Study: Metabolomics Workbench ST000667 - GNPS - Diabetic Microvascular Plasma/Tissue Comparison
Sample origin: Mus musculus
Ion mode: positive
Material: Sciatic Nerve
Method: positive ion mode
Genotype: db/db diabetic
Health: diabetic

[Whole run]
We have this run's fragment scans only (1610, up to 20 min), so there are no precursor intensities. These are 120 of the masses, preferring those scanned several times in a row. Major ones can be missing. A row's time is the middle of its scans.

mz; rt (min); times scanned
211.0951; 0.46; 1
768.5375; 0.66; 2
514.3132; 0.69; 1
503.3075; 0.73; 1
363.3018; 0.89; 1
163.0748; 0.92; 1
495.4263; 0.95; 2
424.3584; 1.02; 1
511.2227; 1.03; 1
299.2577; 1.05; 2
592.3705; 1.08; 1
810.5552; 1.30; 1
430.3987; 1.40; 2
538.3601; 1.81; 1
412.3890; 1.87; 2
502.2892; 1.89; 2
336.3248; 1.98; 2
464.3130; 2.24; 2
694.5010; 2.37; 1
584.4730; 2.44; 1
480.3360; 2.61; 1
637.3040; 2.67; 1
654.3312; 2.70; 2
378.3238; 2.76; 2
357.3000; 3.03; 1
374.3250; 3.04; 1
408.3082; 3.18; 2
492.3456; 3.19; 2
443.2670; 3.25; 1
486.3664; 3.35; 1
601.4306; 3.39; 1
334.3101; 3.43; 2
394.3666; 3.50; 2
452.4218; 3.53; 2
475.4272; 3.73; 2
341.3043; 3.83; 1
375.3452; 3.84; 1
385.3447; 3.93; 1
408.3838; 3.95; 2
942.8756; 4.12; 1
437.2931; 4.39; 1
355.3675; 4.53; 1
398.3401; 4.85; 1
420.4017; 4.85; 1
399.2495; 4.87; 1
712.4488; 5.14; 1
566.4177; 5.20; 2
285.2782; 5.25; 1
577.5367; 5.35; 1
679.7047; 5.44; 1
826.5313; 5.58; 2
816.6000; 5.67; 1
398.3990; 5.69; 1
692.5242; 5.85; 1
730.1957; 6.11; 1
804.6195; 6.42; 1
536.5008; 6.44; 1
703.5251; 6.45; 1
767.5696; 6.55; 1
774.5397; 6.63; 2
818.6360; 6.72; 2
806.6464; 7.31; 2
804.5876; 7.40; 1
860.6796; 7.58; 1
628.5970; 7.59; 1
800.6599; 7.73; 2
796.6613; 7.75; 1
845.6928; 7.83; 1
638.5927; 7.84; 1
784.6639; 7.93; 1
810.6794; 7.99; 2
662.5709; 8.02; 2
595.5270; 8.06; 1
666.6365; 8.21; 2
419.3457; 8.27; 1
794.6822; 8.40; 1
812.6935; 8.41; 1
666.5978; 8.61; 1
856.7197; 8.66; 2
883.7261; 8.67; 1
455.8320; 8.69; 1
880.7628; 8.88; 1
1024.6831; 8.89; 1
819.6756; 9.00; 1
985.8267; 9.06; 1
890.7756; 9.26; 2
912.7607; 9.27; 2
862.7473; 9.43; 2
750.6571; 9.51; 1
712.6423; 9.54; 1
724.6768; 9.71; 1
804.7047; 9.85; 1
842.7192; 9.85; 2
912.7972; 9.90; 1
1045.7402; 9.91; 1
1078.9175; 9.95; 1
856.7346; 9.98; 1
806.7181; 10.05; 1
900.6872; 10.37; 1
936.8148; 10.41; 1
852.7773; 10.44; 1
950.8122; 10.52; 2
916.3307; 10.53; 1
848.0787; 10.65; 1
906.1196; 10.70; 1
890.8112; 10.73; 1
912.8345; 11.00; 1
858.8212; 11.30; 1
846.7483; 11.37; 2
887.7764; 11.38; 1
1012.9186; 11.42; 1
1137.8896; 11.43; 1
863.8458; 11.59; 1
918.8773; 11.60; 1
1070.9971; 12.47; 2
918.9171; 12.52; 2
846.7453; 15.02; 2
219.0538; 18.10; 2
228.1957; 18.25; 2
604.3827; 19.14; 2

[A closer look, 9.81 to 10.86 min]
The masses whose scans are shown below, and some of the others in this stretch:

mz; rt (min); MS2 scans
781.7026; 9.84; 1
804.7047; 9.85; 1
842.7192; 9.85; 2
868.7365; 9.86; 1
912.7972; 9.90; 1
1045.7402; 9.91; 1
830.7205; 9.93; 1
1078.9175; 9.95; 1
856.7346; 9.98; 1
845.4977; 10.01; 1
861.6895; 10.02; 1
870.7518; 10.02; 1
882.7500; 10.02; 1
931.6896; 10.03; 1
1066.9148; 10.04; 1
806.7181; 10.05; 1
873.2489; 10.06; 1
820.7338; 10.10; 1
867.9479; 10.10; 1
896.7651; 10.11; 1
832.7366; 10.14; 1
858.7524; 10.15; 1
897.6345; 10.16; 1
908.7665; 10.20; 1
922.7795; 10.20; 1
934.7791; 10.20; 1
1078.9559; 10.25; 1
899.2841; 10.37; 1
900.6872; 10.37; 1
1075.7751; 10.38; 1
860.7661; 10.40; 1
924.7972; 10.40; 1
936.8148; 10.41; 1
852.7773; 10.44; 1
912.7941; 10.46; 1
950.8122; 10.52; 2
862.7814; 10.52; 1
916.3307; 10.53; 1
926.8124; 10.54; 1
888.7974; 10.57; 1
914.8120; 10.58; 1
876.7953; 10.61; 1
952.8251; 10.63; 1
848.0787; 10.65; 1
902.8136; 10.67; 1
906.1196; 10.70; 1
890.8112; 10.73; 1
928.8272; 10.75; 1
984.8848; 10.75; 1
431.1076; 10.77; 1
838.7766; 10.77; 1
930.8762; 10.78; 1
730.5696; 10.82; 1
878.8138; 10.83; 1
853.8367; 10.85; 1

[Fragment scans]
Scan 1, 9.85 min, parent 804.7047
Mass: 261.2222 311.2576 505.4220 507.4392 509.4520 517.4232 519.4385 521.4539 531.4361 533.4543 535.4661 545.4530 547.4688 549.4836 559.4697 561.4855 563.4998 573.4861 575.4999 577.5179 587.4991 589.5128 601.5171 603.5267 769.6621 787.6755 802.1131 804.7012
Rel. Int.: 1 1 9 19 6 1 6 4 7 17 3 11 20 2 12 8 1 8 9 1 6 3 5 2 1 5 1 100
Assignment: Level 4: C50H94NO6+.
Assigned peaks: m/z 804.7012 C50H94NO6+ precursor; m/z 601.5171 C39H69O4+; m/z 589.5128 C37H67NO4+•; m/z 577.5179 C37H69O4+; m/z 573.4861 C37H65O4+; m/z 561.4855 C36H65O4+; m/z 559.4697 C36H63O4+; m/z 533.4543 C34H61O4+; m/z 521.4539 C33H61O4+; m/z 519.4385 C33H59O4+; m/z 517.4232 C33H57O4+; m/z 507.4392 C32H59O4+; m/z 311.2576 C19H35O3+; m/z 261.2222 C18H29O+

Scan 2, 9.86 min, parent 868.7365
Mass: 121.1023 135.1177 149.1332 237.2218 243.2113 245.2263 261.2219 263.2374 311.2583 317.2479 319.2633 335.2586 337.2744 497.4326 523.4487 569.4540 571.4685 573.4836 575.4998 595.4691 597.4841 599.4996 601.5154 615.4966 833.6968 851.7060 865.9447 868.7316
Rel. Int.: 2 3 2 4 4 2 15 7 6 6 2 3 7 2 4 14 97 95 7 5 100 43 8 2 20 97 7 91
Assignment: Formula only (level 4): ion C55H98NO6+; adduct uncertain.
Assigned peaks: m/z 868.7316 C55H98NO6+ precursor; m/z 595.4691 C39H63O4+; m/z 569.4540 C37H61O4+; m/z 523.4487 C36H59O2+; m/z 337.2744 C21H37O3+; m/z 317.2479 C21H33O2+; m/z 311.2583 C19H35O3+; m/z 263.2374 C18H31O+; m/z 261.2219 C18H29O+

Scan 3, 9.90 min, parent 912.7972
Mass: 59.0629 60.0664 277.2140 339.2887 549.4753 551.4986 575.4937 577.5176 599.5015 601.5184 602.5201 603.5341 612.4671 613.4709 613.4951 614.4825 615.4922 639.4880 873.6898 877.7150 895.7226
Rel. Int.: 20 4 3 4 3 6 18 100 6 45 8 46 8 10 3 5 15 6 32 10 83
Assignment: Ion formula probably C58H106NO6+.
Assigned peaks: m/z 615.4922 C38H65NO5+•; m/z 614.4825 C38H64NO5+; m/z 613.4709 C38H63NO5+•; m/z 603.5341 C39H71O4+; m/z 601.5184 C39H69O4+; m/z 599.5015 C39H67O4+; m/z 577.5176 C37H69O4+; m/z 575.4937 C36H65NO4+•; m/z 339.2887 C21H39O3+

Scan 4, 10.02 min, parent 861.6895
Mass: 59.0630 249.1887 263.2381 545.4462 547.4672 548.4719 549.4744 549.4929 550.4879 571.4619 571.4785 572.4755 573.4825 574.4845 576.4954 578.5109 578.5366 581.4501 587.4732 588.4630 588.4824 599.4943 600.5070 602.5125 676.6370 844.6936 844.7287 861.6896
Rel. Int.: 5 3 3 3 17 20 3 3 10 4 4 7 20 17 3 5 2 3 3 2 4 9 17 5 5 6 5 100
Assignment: Composition C54H94NaO6+; not identified further. Another ion of the same compound would help confirm this.

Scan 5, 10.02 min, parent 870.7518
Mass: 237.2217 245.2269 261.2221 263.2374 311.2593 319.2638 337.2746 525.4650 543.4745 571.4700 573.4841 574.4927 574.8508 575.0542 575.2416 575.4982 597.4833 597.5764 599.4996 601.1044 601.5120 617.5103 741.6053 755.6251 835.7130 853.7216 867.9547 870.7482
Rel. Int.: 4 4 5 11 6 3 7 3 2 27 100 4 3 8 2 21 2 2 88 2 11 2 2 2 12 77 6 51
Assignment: Formula only (level 4): ion C55H100NO6+; adduct uncertain.
Assigned peaks: m/z 870.7482 C55H100NO6+ precursor; m/z 601.5120 C38H67NO4+•; m/z 571.4700 C37H63O4+; m/z 337.2746 C21H37O3+; m/z 311.2593 C19H35O3+; m/z 263.2374 C18H31O+; m/z 261.2221 C18H29O+; m/z 245.2269 C18H29+; m/z 237.2217 C16H29O+

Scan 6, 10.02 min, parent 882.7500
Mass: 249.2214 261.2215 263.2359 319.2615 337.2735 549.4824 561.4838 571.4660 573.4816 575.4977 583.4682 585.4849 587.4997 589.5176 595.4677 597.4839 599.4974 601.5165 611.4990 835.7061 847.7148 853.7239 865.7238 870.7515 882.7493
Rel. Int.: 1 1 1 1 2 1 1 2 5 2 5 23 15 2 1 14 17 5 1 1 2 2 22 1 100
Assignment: Level 3: TG 53:6 | C56H96O6 | [M+NH4]+. Sum composition; the individual chains are not resolved.
Assigned peaks: m/z 882.7493 C56H100NO6+ precursor; m/z 865.7238 C56H97O6+ loss of NH3; m/z 853.7239 C55H97O6+ loss of CH3N; m/z 847.7148 C56H95O5+ loss of H2O + NH3; m/z 601.5165 C39H69O4+; m/z 589.5176 C38H69O4+; m/z 585.4849 C38H65O4+; m/z 337.2735 C21H37O3+; m/z 263.2359 C18H31O+; m/z 261.2215 C18H29O+

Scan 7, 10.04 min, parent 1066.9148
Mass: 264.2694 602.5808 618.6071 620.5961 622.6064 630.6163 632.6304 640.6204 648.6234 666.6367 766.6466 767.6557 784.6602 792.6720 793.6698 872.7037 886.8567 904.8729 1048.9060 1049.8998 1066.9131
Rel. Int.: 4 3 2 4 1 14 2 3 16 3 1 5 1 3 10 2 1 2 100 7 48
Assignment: [M+H]+ of C64H123NO10; a weak lead is CCCCCCCCCCCC=CC(O)C(COC1OC(CO)C(O)C(O)C1OC(=O)CCCCCCCCCCCCCCC)NC(=O)C(O)CCCCCCCCCCCCCCCCCCCCCCCC or something close to it. Estimated probability 0.52. Class: Sphingolipids. A better scan would help confirm this.
Assigned peaks: m/z 1066.9131 C64H124NO10+ precursor; m/z 1049.8998 C64H121O10+ loss of NH3; m/z 1048.9060 C64H122NO9+ loss of H2O; m/z 630.6163 C42H80NO2+; m/z 620.5961 C40H78NO3+; m/z 264.2694 C18H34N+

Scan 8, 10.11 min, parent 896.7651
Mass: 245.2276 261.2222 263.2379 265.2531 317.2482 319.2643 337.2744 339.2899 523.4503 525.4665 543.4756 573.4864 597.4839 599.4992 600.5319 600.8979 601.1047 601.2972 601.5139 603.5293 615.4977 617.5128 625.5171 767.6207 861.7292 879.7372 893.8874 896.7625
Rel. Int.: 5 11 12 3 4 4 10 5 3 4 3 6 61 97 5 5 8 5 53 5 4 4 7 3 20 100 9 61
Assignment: Formula only (level 4): ion C57H102NO6+; adduct uncertain.
Assigned peaks: m/z 896.7625 C57H102NO6+ precursor; m/z 861.7292 C57H97O5+ loss of H2O + NH3; m/z 625.5171 C41H69O4+; m/z 617.5128 C39H69O5+; m/z 573.4864 C37H65O4+; m/z 525.4665 C36H61O2+; m/z 339.2899 C21H39O3+; m/z 337.2744 C21H37O3+; m/z 263.2379 C18H31O+; m/z 261.2222 C18H29O+; m/z 245.2276 C18H29+

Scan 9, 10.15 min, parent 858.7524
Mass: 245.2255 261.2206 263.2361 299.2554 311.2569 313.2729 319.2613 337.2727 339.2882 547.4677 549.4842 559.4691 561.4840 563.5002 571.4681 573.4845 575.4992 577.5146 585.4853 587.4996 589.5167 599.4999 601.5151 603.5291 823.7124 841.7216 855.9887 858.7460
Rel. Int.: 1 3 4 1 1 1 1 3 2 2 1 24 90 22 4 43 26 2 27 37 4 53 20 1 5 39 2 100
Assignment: Level 4: C54H100NO6+.
Assigned peaks: m/z 589.5167 C38H69O4+; m/z 585.4853 C38H65O4+; m/z 263.2361 C18H31O+

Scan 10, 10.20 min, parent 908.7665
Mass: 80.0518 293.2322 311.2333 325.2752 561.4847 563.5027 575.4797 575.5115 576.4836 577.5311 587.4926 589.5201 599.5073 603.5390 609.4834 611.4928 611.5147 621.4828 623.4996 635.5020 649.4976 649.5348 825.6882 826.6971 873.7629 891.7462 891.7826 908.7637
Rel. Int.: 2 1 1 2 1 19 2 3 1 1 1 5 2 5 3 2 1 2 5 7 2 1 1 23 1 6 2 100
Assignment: The ion is best explained as C58H102NO6+.
Assigned peaks: m/z 908.7637 C58H102NO6+ precursor; m/z 891.7462 C58H99O6+ loss of NH3; m/z 826.6971 C52H92NO6+ loss of C6H10; m/z 635.5020 C42H67O4+; m/z 599.5073 C39H67O4+; m/z 589.5201 C38H69O4+; m/z 576.4836 C39H62NO2+; m/z 575.4797 C40H63O2+; m/z 563.5027 C36H67O4+; m/z 325.2752 C20H37O3+; m/z 293.2322 C15H33O5+

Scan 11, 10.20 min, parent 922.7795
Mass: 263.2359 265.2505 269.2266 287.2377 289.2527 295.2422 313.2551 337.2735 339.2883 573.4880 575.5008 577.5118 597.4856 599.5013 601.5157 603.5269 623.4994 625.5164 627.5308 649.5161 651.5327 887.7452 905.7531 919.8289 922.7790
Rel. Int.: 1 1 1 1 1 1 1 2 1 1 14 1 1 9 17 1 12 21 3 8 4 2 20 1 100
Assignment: Formula only (level 4): ion C59H104NO6+; adduct uncertain.
Assigned peaks: m/z 922.7790 C59H104NO6+ precursor; m/z 887.7452 C59H99O5+ loss of H2O + NH3; m/z 651.5327 C43H71O4+; m/z 649.5161 C43H69O4+; m/z 625.5164 C41H69O4+; m/z 599.5013 C39H67O4+; m/z 597.4856 C39H65O4+; m/z 575.5008 C37H67O4+; m/z 573.4880 C37H65O4+; m/z 339.2883 C21H39O3+; m/z 337.2735 C21H37O3+; m/z 313.2551 C22H33O+; m/z 287.2377 C20H31O+

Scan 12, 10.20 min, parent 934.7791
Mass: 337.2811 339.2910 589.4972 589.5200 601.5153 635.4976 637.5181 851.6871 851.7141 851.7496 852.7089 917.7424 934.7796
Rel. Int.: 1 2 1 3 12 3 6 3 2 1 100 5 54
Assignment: Precursor ion composition C60H104NO6+; no structure assigned.
Assigned peaks: m/z 934.7796 C60H104NO6+ precursor; m/z 852.7089 C54H94NO6+ loss of C6H10; m/z 637.5181 C42H69O4+

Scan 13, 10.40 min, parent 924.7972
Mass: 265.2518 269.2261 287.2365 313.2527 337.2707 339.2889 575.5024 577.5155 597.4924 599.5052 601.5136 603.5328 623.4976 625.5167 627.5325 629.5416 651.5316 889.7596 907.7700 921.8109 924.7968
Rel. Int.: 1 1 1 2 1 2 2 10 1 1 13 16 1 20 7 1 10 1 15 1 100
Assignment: Composition C59H106NO6+; not identified further. Estimated probability 1.00. Class: Glycerolipids.
Assigned peaks: m/z 924.7968 C59H106NO6+ precursor; m/z 651.5316 C43H71O4+; m/z 627.5325 C41H71O4+; m/z 625.5167 C41H69O4+; m/z 603.5328 C39H71O4+; m/z 599.5052 C39H67O4+; m/z 575.5024 C37H67O4+; m/z 339.2889 C21H39O3+; m/z 313.2527 C22H33O+; m/z 287.2365 C20H31O+; m/z 269.2261 C20H29+

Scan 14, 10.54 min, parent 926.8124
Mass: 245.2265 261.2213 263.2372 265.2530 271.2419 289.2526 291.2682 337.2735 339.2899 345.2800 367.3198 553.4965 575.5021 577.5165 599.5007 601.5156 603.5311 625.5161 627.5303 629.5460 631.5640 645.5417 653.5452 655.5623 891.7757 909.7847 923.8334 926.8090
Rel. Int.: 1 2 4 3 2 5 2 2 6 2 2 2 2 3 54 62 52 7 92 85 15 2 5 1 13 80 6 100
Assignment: Level 4: C59H108NO6+.
Assigned peaks: m/z 926.8090 C59H108NO6+ precursor; m/z 891.7757 C59H103O5+ loss of H2O + NH3; m/z 631.5640 C41H75O4+; m/z 625.5161 C41H69O4+; m/z 599.5007 C39H67O4+; m/z 339.2899 C21H39O3+; m/z 289.2526 C20H33O+; m/z 263.2372 C18H31O+

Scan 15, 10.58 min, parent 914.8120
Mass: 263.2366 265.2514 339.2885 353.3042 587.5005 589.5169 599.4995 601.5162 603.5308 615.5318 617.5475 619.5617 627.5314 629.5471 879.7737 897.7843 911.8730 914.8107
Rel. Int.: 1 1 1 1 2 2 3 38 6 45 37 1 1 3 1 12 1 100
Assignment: Formula only (level 4): ion C58H108NO6+; adduct uncertain.
Assigned peaks: m/z 914.8107 C58H108NO6+ precursor; m/z 629.5471 C41H73O4+; m/z 617.5475 C40H73O4+; m/z 615.5318 C40H71O4+; m/z 601.5162 C39H69O4+; m/z 589.5169 C38H69O4+; m/z 587.5005 C38H67O4+

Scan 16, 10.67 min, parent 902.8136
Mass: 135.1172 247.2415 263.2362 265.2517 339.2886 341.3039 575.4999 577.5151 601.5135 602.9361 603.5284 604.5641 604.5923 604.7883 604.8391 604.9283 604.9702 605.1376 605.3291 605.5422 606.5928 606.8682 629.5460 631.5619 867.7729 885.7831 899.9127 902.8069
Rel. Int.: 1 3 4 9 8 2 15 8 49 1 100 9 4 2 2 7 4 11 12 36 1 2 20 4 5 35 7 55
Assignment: Precursor ion composition C57H108NO6+; no structure assigned.
Assigned peaks: m/z 605.5422 C38H71NO4+•; m/z 604.5641 C39H74NO3+; m/z 603.5284 C38H69NO4+•; m/z 339.2886 C21H39O3+; m/z 265.2517 C18H33O+

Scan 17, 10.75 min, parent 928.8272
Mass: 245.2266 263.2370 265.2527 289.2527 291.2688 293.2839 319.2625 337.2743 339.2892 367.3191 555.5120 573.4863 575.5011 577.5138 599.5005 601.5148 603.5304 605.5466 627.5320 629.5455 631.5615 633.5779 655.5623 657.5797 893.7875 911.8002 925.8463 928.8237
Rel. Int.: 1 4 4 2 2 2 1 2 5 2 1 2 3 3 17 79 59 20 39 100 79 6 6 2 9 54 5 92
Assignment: Precursor ion composition C59H110NO6+; no structure assigned.
Assigned peaks: m/z 627.5320 C41H71O4+; m/z 599.5005 C39H67O4+; m/z 339.2892 C21H39O3+

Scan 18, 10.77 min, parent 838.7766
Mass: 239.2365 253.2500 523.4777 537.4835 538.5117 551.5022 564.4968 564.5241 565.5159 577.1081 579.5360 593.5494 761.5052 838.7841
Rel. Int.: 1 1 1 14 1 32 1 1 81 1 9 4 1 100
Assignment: Composition C52H104NO6+; not identified further. A better scan would help confirm this.

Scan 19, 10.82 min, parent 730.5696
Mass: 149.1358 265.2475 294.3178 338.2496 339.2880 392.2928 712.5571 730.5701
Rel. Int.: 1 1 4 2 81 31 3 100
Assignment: Composition C41H81NO7P+; not identified further. Estimated probability 1.00. Class: Glycerophospholipids.
Assigned peaks: m/z 730.5701 C41H81NO7P+ precursor; m/z 339.2880 C21H39O3+; m/z 294.3178 C20H40N+

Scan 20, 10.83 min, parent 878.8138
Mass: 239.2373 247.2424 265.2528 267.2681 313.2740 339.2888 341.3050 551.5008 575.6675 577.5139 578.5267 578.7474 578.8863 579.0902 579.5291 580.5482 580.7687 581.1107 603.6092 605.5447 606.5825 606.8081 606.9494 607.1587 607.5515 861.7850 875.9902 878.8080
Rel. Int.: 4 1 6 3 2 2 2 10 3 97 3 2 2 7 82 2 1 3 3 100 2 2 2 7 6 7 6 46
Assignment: Composition C55H108NO6+; not identified further. A better scan would help confirm this.

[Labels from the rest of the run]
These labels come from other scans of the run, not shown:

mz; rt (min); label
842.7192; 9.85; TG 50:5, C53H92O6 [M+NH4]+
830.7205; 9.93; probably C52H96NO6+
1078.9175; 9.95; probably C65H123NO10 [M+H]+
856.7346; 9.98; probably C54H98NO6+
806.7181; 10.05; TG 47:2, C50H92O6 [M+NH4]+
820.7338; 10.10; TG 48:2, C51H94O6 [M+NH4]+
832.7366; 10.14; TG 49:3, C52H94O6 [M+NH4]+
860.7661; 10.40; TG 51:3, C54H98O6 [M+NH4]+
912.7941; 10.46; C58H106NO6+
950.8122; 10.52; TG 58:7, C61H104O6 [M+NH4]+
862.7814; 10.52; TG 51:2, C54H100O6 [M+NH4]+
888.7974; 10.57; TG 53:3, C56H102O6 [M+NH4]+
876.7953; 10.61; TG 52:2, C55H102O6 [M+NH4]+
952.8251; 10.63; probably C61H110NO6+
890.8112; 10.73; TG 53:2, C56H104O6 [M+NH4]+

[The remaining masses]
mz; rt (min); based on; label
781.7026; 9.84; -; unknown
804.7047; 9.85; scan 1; C50H94NO6+
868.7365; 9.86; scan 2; C55H98NO6+
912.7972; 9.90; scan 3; tentatively C58H106NO6+
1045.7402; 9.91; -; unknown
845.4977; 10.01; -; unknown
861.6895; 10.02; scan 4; probably C54H94NaO6+
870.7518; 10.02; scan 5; C55H100NO6+
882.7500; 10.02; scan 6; TG 53:6, C56H96O6 [M+NH4]+
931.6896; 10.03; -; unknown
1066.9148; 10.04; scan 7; tentatively CCCCCCCCCCCC=CC(O)C(COC1OC(CO)C(O)C(O)C1OC(=O)CCCCCCCCCCCCCCC)NC(=O)C(O)CCCCCCCCCCCCCCCCCCCCCCCC or an isomer, C64H123NO10 [M+H]+
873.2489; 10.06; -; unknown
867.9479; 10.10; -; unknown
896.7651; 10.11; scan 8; C57H102NO6+
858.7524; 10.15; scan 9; C54H100NO6+
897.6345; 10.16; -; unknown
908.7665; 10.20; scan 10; C58H102NO6+
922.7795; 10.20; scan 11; C59H104NO6+
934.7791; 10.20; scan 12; C60H104NO6+
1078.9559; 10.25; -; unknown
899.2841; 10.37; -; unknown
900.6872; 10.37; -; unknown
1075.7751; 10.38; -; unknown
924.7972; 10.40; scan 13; C59H106NO6+
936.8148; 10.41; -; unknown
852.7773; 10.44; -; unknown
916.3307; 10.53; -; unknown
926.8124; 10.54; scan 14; C59H108NO6+
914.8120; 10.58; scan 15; C58H108NO6+
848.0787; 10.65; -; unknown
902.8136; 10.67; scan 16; C57H108NO6+
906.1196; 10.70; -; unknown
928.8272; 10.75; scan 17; C59H110NO6+
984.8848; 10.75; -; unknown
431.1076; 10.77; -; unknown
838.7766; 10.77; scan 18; probably C52H104NO6+
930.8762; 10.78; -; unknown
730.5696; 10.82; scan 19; C41H81NO7P+
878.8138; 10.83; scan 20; probably C55H108NO6+
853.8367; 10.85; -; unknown